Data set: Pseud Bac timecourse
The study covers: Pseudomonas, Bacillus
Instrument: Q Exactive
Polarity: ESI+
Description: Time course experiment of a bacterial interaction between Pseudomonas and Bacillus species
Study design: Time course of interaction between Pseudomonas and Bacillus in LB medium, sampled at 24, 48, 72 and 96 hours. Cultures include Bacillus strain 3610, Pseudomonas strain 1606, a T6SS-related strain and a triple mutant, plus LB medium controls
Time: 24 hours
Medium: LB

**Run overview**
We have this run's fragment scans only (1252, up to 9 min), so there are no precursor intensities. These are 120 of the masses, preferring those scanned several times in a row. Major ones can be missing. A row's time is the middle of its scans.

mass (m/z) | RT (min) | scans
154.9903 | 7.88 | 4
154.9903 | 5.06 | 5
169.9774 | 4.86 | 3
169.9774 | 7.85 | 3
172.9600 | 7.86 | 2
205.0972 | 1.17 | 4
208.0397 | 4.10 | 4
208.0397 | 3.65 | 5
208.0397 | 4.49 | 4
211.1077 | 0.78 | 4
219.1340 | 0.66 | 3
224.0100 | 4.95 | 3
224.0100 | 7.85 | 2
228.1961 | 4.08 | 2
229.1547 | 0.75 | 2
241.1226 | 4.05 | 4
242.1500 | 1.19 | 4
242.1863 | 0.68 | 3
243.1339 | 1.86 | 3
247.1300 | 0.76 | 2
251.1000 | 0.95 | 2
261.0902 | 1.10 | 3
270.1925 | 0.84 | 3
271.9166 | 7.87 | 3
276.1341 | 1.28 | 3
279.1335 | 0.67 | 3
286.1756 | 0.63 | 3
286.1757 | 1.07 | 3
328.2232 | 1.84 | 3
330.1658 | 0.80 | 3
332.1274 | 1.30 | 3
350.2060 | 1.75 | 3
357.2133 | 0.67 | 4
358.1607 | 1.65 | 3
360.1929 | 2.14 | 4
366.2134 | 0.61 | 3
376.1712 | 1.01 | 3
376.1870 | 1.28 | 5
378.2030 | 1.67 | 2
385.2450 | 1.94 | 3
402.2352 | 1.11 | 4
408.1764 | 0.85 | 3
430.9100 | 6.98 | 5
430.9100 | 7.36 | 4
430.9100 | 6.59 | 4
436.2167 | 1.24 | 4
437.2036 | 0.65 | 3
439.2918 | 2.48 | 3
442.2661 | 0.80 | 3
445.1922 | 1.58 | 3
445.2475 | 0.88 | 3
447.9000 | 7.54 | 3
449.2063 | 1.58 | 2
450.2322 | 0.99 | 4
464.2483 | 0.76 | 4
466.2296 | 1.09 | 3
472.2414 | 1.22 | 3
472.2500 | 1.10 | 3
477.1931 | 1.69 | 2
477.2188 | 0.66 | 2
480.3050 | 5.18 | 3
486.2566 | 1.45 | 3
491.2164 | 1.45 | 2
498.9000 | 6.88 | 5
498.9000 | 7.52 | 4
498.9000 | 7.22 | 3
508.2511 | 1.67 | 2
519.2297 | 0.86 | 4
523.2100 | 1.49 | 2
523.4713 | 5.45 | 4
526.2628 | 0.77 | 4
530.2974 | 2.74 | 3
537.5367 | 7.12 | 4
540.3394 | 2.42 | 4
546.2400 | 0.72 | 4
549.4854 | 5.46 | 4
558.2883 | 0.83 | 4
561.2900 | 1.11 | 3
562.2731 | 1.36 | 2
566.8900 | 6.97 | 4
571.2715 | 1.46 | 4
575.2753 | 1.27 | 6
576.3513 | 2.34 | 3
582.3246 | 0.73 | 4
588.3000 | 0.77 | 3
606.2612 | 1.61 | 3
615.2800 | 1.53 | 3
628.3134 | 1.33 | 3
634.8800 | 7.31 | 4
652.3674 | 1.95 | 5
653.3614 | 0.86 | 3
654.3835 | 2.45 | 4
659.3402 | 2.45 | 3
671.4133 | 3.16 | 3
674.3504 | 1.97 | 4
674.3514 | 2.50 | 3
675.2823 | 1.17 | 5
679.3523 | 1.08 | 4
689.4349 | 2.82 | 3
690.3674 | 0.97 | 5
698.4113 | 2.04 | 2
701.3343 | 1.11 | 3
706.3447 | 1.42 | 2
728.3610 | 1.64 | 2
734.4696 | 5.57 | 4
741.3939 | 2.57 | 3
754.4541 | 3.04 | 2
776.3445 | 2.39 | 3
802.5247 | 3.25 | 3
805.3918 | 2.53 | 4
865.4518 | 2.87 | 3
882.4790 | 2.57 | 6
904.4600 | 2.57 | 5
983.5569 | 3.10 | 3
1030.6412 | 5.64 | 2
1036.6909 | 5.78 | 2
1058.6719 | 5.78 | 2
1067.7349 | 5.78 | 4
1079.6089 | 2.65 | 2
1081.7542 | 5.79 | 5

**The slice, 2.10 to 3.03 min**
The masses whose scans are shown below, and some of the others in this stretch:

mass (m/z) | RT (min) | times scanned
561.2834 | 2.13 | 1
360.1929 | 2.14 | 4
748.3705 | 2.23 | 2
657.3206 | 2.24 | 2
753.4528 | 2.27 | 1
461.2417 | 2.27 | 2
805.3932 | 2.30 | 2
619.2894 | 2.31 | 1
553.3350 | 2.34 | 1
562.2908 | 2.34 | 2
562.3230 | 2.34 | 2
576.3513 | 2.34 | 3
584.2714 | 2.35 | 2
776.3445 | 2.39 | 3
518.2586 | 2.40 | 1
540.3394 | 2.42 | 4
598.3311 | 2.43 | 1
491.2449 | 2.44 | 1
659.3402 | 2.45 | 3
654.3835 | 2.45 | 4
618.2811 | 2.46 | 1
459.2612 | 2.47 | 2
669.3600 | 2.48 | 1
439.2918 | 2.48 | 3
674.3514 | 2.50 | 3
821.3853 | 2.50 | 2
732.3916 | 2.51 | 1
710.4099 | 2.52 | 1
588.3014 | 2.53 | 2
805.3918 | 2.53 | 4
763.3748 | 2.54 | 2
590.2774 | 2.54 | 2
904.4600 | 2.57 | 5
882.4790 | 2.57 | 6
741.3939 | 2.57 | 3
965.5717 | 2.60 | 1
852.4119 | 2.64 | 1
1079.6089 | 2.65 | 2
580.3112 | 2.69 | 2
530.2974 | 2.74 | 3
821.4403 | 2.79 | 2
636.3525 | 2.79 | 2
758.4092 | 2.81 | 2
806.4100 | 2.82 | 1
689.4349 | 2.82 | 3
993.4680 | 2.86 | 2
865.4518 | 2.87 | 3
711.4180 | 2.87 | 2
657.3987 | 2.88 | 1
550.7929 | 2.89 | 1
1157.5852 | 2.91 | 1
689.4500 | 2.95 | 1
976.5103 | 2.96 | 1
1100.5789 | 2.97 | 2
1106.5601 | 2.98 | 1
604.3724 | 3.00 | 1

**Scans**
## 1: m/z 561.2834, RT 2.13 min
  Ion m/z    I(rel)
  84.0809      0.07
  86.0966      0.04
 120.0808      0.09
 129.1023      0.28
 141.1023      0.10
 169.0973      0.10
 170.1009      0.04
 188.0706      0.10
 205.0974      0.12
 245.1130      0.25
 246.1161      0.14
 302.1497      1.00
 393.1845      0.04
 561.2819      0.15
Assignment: Likely formula C27H40N6O5S ([M+H]+, ion C27H41N6O5S+). Estimated probability 0.89.
Chance of each structure for C27H40N6O5S [M+H]+: 0.16 CSCCC(N)C(=O)NC(CCCCN)C(=O)N1CCCC1C(=O)NC(Cc1c[nH]c2ccccc12)C(=O)O (in silico); 0.84 none of these
Peak assignments: m/z 84.0809 C5H10N+; m/z 120.0808 C8H10N+; m/z 129.1023 C6H13N2O+; m/z 141.1023 C7H13N2O+; m/z 169.0973 C8H13N2O2+; m/z 188.0706 C11H10NO2+; m/z 205.0974 C11H13N2O2+; m/z 245.1130 C10H17N2O5+; m/z 246.1161 C11H20NO3S+; m/z 561.2819 precursor

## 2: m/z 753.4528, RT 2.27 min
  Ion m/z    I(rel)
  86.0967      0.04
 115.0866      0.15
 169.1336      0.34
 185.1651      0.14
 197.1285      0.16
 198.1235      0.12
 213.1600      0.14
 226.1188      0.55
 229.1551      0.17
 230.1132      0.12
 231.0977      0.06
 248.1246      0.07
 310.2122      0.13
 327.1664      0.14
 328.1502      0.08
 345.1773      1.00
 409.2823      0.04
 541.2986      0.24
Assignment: Likely formula C35H60N8O10 ([M+H]+, ion C35H61N8O10+). Estimated probability 0.81.
Chance of each structure for C35H60N8O10 [M+H]+: 0.06 CC(C)CC(NC(=O)C(N)C(C)C)C(=O)N1CCCC1C(=O)NC(C(=O)N1CCCC1C(=O)NC(CCC(N)=O)C(=O)NC(C(=O)O)C(C)O)C(C)C (in silico); 0.04 CCC(C)C(NC(=O)C(N)C(C)C)C(=O)N1CCCC1C(=O)NC(C(=O)N1CCCC1C(=O)NC(CCC(N)=O)C(=O)NC(C(=O)O)C(C)O)C(C)C (in silico); 0.90 none of these
Peak assignments: m/z 86.0967 C5H12N+; m/z 115.0866 C5H11N2O+; m/z 169.1336 C9H17N2O+; m/z 185.1651 C10H21N2O+; m/z 197.1285 C10H17N2O2+; m/z 198.1235 C9H16N3O2+; m/z 213.1600 C11H21N2O2+; m/z 226.1188 C10H16N3O3+; m/z 229.1551 C11H21N2O3+; m/z 230.1132 C9H16N3O4+; m/z 231.0977 C9H15N2O5+; m/z 310.2122 C16H28N3O3+; m/z 328.1502 C14H22N3O6+; m/z 541.2986 C24H41N6O8+

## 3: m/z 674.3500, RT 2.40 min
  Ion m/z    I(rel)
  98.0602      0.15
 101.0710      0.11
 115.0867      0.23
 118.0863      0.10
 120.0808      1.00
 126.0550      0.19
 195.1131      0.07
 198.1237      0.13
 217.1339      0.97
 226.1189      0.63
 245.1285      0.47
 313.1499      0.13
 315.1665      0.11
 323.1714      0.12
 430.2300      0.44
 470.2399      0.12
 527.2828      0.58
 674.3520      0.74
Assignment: Likely CC(C)C(NC(=O)C(CO)NC(=O)C(CCC(N)=O)NC(=O)C1CCCN1C(=O)C1CCCN1C(=O)C(N)Cc1ccccc1)C(=O)O or a close isomer (C32H47N7O9, [M+H]+). Estimated probability 0.75.
Peak assignments: m/z 98.0602 C5H8NO+; m/z 101.0710 C4H9N2O+; m/z 115.0867 C5H11N2O+; m/z 118.0863 C5H12NO2+; m/z 120.0808 C8H10N+; m/z 126.0550 C6H8NO2+; m/z 195.1131 C10H15N2O2+; m/z 198.1237 C9H16N3O2+; m/z 217.1339 C13H17N2O+; m/z 226.1189 C10H16N3O3+; m/z 245.1285 C14H17N2O2+; m/z 315.1665 C13H23N4O5+; m/z 430.2300 C18H32N5O7+; m/z 527.2828 C23H39N6O8+; m/z 674.3520 precursor

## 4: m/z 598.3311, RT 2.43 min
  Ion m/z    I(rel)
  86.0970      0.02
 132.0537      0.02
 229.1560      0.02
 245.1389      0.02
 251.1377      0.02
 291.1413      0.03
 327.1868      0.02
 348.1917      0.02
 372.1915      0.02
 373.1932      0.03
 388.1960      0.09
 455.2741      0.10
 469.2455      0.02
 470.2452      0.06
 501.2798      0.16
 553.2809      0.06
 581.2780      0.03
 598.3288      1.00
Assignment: By mass alone: 86.0970 C5H12N+. Often a marker: 86.0970 (leucine or isoleucine immonium); isomers are possible.

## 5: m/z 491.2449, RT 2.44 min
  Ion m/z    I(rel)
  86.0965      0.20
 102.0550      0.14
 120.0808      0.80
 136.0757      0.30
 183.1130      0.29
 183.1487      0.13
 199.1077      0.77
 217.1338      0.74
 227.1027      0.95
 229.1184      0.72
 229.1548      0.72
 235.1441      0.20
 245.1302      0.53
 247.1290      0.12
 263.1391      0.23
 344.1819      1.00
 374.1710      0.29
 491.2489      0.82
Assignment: By mass alone: 136.0757 C8H10NO+, 120.0808 C8H10N+, 102.0550 C4H8NO2+, 86.0965 C5H12N+. Often a marker: 136.0757 (tyrosine immonium), 120.0808 (phenylalanine immonium), 86.0965 (leucine or isoleucine immonium); isomers are possible.

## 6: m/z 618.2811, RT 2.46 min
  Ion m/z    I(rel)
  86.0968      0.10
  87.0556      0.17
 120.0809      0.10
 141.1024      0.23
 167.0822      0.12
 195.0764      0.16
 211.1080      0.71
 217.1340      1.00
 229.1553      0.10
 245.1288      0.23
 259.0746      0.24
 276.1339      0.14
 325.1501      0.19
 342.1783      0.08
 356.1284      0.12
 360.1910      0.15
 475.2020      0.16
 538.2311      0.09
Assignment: By mass alone: 141.1024 C7H13N2O+, 120.0809 C8H10N+, 87.0556 C3H7N2O+, 86.0968 C5H12N+. Candidate ion formulas, none certain: C34H40N3O8+ 0.11.

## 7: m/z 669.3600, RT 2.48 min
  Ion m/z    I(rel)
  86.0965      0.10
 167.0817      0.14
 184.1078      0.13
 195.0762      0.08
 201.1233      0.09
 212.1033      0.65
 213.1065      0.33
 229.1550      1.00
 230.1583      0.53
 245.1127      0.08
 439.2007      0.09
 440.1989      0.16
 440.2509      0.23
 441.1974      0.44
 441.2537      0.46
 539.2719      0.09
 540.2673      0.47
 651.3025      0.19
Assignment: By mass alone: 167.0817 C8H11N2O2+, 86.0965 C5H12N+.

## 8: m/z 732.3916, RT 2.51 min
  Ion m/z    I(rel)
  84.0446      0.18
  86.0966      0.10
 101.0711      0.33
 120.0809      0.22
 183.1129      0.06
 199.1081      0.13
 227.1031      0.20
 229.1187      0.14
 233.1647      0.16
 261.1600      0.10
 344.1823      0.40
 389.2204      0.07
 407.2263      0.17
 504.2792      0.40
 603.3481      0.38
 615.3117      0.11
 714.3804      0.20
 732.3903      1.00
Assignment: Likely formula C33H55N7O10 ([M+Na]+, ion C33H55N7NaO10+). Another ion of the same compound would help confirm this. Estimated probability 0.74.
Peak assignments: m/z 84.0446 C4H6NO+; m/z 86.0966 C5H12N+; m/z 101.0711 C4H9N2O+; m/z 120.0809 C8H10N+; m/z 183.1129 C9H15N2O2+; m/z 199.1081 C9H15N2O3+; m/z 227.1031 C10H15N2O4+; m/z 229.1187 C10H17N2O4+; m/z 233.1647 C14H21N2O+; m/z 261.1600 C15H21N2O2+; m/z 389.2204 C23H30N2NaO2+; m/z 603.3481 C28H48N6NaO7+; m/z 714.3804 C33H53N7NaO9+ (H2O lost); m/z 732.3903 precursor

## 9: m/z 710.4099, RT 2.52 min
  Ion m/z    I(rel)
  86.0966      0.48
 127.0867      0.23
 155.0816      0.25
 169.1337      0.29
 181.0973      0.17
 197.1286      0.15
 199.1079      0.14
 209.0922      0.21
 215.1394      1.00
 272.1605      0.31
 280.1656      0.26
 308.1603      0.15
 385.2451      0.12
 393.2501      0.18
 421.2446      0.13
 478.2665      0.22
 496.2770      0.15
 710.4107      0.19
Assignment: Comes out with scan 8, and together they fit one molecule, C33H55N7O10, as [M+Na]+ there and [M+H]+ here. Tentatively CC(C)CC(NC(=O)C(NC(=O)C1CCCN1C(=O)C(N)CCC(=O)O)C(C)C)C(=O)NCC(=O)N1CCCC1C(=O)NC(C(=O)O)C(C)C or a related isomer (C33H55N7O10, [M+H]+). Estimated probability 0.60.
Peak assignments: m/z 86.0966 C5H12N+; m/z 127.0867 C6H11N2O+; m/z 155.0816 C7H11N2O2+; m/z 169.1337 C9H17N2O+; m/z 181.0973 C9H13N2O2+; m/z 197.1286 C10H17N2O2+; m/z 199.1079 C9H15N2O3+; m/z 209.0922 C10H13N2O3+; m/z 215.1394 C10H19N2O3+; m/z 272.1605 C12H22N3O4+; m/z 280.1656 C14H22N3O3+; m/z 308.1603 C15H22N3O4+; m/z 385.2451 C18H33N4O5+; m/z 496.2770 C23H38N5O7+; m/z 710.4107 precursor

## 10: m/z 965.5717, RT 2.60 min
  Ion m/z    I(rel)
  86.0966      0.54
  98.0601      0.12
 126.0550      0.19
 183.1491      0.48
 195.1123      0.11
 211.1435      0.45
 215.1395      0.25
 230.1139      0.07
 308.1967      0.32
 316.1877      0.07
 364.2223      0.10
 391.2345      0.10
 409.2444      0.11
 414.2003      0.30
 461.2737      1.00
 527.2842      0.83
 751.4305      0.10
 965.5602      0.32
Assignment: By mass alone: 126.0550 C6H8NO2+, 98.0601 C5H8NO+, 86.0966 C5H12N+. Often a marker: 86.0966 (leucine or isoleucine immonium); isomers are possible.

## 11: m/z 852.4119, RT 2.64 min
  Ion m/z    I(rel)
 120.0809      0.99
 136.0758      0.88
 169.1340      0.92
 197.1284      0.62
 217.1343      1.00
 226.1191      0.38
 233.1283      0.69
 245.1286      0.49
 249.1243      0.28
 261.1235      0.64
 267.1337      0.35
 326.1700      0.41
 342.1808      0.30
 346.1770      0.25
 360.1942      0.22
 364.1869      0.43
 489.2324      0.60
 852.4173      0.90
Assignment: By mass alone: 169.1340 C9H17N2O+, 136.0758 C8H10NO+, 120.0809 C8H10N+. Often a marker: 136.0758 (tyrosine immonium), 120.0809 (phenylalanine immonium); isomers are possible.

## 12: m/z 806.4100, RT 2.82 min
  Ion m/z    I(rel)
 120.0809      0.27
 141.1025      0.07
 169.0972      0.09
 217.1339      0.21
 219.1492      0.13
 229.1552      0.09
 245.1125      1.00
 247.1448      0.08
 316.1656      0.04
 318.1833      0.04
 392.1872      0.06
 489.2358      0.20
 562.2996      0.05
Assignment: Tentatively CC(NC(=O)C(NC(=O)C(N)Cc1ccccc1)C(C)C)C(=O)N1CCCC1C(=O)NC(Cc1ccccc1)C(=O)N1CCCC1C(=O)NC(CCC(=O)O)C(=O)O or a related isomer (C41H55N7O10, [M+H]+). Estimated probability 0.52. Class: Carboxylic acids and derivatives.
Chance of each structure for C41H55N7O10 [M+H]+: 0.24 CC(NC(=O)C(NC(=O)C(N)Cc1ccccc1)C(C)C)C(=O)N1CCCC1C(=O)NC(Cc1ccccc1)C(=O)N1CCCC1C(=O)NC(CCC(=O)O)C(=O)O; 0.76 none of these
Peak assignments: m/z 120.0809 C8H10N+; m/z 141.1025 C7H13N2O+; m/z 169.0972 C8H13N2O2+; m/z 217.1339 C13H17N2O+; m/z 219.1492 C13H19N2O+; m/z 229.1552 C11H21N2O3+; m/z 245.1125 C10H17N2O5+; m/z 247.1448 C14H19N2O2+; m/z 316.1656 C17H22N3O3+; m/z 489.2358 C24H33N4O7+

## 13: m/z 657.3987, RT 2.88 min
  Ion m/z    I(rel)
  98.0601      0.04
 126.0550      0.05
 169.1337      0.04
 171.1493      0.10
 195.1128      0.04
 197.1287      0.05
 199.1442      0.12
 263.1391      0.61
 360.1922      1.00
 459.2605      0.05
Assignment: Likely CC(C)C(N)C(=O)NC(C(=O)NC(C(=O)N1CCCC1C(=O)N1CCCC1C(=O)NC(Cc1ccccc1)C(=O)O)C(C)C)C(C)C or a close isomer (C34H52N6O7, [M+H]+). Estimated probability 0.72.
Peak assignments: m/z 98.0601 C5H8NO+; m/z 126.0550 C6H8NO2+; m/z 169.1337 C9H17N2O+; m/z 171.1493 C9H19N2O+; m/z 197.1287 C10H17N2O2+; m/z 199.1442 C10H19N2O2+; m/z 263.1391 C14H19N2O3+; m/z 360.1922 C19H26N3O4+; m/z 459.2605 C24H35N4O5+

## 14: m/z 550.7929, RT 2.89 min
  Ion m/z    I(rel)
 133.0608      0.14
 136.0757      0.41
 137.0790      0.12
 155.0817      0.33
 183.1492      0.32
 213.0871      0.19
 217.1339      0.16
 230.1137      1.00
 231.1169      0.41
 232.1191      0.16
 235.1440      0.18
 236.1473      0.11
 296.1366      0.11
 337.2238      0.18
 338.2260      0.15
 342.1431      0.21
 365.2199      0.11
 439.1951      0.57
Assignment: By mass alone: 155.0817 C7H11N2O2+, 136.0757 C8H10NO+. Often a marker: 136.0757 (tyrosine immonium); isomers are possible.

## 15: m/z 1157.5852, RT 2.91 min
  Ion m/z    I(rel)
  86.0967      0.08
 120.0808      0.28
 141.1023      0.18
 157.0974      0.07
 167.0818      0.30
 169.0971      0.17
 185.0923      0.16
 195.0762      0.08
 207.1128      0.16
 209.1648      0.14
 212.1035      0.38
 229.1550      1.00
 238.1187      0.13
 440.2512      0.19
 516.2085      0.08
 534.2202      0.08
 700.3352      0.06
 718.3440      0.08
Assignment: By mass alone: 169.0971 C8H13N2O2+, 167.0818 C8H11N2O2+, 157.0974 C7H13N2O2+, 141.1023 C7H13N2O+, 120.0808 C8H10N+, 86.0967 C5H12N+. Often a marker: 120.0808 (phenylalanine immonium); isomers are possible.

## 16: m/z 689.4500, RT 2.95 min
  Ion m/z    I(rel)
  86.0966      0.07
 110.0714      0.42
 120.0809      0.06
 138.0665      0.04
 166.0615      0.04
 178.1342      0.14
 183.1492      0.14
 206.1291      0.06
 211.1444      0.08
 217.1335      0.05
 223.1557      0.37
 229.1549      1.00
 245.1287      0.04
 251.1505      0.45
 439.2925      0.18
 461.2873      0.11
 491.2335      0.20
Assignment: By mass alone: 120.0809 C8H10N+, 110.0714 C5H8N3+, 86.0966 C5H12N+. Often a marker: 110.0714 (histidine immonium); isomers are possible. Candidate ion formulas, none certain: C37H61N4O8+ 0.08.

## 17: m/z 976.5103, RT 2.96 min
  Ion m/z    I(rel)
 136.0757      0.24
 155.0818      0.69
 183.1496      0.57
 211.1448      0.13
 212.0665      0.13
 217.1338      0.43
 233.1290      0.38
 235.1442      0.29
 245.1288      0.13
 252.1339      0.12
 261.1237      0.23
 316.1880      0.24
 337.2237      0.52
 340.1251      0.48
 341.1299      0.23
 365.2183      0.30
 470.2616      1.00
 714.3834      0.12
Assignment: Ion formula probably C49H70N9O12+. Estimated probability 0.59.
Peak assignments: m/z 136.0757 C8H10NO+; m/z 155.0818 C7H11N2O2+; m/z 183.1496 C10H19N2O+; m/z 211.1448 C11H19N2O2+; m/z 212.0665 C8H10N3O4+; m/z 217.1338 C13H17N2O+; m/z 233.1290 C13H17N2O2+; m/z 235.1442 C13H19N2O2+; m/z 245.1288 C14H17N2O2+; m/z 252.1339 C12H18N3O3+; m/z 261.1237 C14H17N2O3+; m/z 337.2237 C17H29N4O3+

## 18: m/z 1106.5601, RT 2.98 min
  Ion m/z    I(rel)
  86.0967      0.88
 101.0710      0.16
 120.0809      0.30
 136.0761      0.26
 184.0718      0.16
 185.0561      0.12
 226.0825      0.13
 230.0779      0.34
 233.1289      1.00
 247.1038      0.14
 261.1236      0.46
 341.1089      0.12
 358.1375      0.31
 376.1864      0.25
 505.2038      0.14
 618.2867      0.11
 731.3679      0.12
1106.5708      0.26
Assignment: By mass alone: 136.0761 C8H10NO+, 120.0809 C8H10N+, 101.0710 C4H9N2O+, 86.0967 C5H12N+. Often a marker: 136.0761 (tyrosine immonium), 120.0809 (phenylalanine immonium); isomers are possible.

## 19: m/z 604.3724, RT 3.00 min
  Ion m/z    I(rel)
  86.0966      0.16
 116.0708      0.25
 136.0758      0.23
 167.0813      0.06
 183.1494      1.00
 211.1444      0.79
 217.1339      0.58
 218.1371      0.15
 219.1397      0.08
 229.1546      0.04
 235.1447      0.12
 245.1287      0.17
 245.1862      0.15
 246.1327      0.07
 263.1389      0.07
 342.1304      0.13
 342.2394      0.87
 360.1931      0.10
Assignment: Likely formula C31H49N5O7 ([M+H]+, ion C31H50N5O7+). This scan alone may not settle the call. Estimated probability 0.77.
Peak assignments: m/z 86.0966 C5H12N+; m/z 116.0708 C5H10NO2+; m/z 136.0758 C8H10NO+; m/z 167.0813 C8H11N2O2+; m/z 183.1494 C10H19N2O+; m/z 211.1444 C11H19N2O2+; m/z 217.1339 C13H17N2O+; m/z 229.1546 C11H21N2O3+; m/z 235.1447 C13H19N2O2+; m/z 245.1287 C14H17N2O2+; m/z 245.1862 C12H25N2O3+; m/z 263.1389 C14H19N2O3+; m/z 342.1304 C14H20N3O7+; m/z 342.2394 C17H32N3O4+

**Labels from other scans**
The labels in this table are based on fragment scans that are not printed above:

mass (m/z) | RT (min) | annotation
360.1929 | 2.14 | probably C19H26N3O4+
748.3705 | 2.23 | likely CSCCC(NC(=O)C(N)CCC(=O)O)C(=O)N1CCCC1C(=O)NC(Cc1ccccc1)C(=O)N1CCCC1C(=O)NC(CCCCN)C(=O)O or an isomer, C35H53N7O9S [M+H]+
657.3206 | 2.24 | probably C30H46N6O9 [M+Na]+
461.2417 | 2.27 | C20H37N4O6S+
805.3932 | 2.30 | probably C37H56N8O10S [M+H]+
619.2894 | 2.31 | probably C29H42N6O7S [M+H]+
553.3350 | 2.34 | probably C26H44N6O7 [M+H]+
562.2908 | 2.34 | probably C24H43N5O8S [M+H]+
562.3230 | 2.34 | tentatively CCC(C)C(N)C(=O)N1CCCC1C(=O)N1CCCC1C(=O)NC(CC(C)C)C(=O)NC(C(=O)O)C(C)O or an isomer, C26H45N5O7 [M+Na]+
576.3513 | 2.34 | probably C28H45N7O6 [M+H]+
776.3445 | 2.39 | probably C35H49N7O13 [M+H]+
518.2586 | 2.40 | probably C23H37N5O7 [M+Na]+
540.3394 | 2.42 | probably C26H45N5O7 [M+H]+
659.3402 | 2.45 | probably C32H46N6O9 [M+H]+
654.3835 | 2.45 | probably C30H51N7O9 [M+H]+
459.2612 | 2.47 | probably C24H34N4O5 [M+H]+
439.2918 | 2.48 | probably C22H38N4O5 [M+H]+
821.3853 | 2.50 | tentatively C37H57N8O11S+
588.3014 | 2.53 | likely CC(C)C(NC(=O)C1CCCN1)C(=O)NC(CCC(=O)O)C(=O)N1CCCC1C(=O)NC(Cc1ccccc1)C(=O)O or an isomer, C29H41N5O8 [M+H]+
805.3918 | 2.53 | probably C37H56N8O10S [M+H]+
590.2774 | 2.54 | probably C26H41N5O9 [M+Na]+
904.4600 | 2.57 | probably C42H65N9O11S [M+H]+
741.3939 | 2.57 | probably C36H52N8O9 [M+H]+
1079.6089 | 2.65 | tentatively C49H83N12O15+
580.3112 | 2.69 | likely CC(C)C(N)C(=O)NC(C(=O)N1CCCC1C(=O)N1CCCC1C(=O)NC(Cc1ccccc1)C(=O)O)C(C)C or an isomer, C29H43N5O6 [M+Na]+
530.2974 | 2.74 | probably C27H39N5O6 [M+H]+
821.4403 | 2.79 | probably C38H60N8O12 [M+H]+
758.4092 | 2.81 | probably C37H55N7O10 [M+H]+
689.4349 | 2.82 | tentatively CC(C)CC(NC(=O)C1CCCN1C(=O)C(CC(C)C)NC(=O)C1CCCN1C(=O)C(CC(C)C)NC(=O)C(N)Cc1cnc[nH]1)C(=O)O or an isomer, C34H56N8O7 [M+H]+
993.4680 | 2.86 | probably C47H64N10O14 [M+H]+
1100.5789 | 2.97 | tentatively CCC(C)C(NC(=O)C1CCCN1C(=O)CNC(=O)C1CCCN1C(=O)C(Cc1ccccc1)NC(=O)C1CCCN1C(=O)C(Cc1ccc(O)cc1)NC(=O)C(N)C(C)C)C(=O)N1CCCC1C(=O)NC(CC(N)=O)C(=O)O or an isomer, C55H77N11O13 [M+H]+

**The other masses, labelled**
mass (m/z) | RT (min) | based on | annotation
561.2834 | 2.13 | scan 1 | probably C27H40N6O5S [M+H]+
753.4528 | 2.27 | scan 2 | probably C35H60N8O10 [M+H]+
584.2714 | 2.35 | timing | probably [M+Na]+ of the molecule that gives 562.2908 (C24H43N5O8S)
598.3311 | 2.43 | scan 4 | not assigned
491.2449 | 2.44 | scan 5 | not assigned
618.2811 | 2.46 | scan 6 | not assigned
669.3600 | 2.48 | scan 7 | not assigned
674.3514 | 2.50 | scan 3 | likely CC(C)C(NC(=O)C(CO)NC(=O)C(CCC(N)=O)NC(=O)C1CCCN1C(=O)C1CCCN1C(=O)C(N)Cc1ccccc1)C(=O)O or an isomer, C32H47N7O9 [M+H]+
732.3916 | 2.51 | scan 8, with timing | probably [M+Na]+ of the molecule that gives 710.4099 (C33H55N7O10)
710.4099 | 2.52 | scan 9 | tentatively CC(C)CC(NC(=O)C(NC(=O)C1CCCN1C(=O)C(N)CCC(=O)O)C(C)C)C(=O)NCC(=O)N1CCCC1C(=O)NC(C(=O)O)C(C)C or an isomer, C33H55N7O10 [M+H]+
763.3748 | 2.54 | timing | probably [M+Na]+ of the molecule that gives 741.3939 (C36H52N8O9)
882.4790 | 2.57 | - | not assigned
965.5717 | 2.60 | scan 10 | not assigned
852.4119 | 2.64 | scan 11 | not assigned
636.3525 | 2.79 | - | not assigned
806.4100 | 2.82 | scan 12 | tentatively CC(NC(=O)C(NC(=O)C(N)Cc1ccccc1)C(C)C)C(=O)N1CCCC1C(=O)NC(Cc1ccccc1)C(=O)N1CCCC1C(=O)NC(CCC(=O)O)C(=O)O or an isomer, C41H55N7O10 [M+H]+
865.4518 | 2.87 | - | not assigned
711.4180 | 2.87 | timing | probably [M+Na]+ of the molecule that gives 689.4349 (C34H56N8O7)
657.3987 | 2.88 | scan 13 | likely CC(C)C(N)C(=O)NC(C(=O)NC(C(=O)N1CCCC1C(=O)N1CCCC1C(=O)NC(Cc1ccccc1)C(=O)O)C(C)C)C(C)C or an isomer, C34H52N6O7 [M+H]+
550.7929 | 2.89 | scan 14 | not assigned
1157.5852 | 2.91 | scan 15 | not assigned
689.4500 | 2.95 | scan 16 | not assigned
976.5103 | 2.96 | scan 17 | tentatively C49H70N9O12+
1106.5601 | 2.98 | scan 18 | not assigned
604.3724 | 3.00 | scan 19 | probably C31H49N5O7 [M+H]+

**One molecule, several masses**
- At 2.34 min, 2 masses probably come from one molecule, C24H43N5O8S: 562.2908 [M+H]+ and 584.2714 [M+Na]+.
- At 2.52 min, 2 masses probably come from one molecule, tentatively CC(C)CC(NC(=O)C(NC(=O)C1CCCN1C(=O)C(N)CCC(=O)O)C(C)C)C(=O)NCC(=O)N1CCCC1C(=O)NC(C(=O)O)C(C)C or an isomer (C33H55N7O10): 710.4099 [M+H]+ and 732.3916 [M+Na]+.
- At 2.57 min, 2 masses probably come from one molecule, C36H52N8O9: 741.3939 [M+H]+ and 763.3748 [M+Na]+.
- At 2.82 min, 2 masses probably come from one molecule, tentatively CC(C)CC(NC(=O)C1CCCN1C(=O)C(CC(C)C)NC(=O)C1CCCN1C(=O)C(CC(C)C)NC(=O)C(N)Cc1cnc[nH]1)C(=O)O or an isomer (C34H56N8O7): 689.4349 [M+H]+ and 711.4180 [M+Na]+.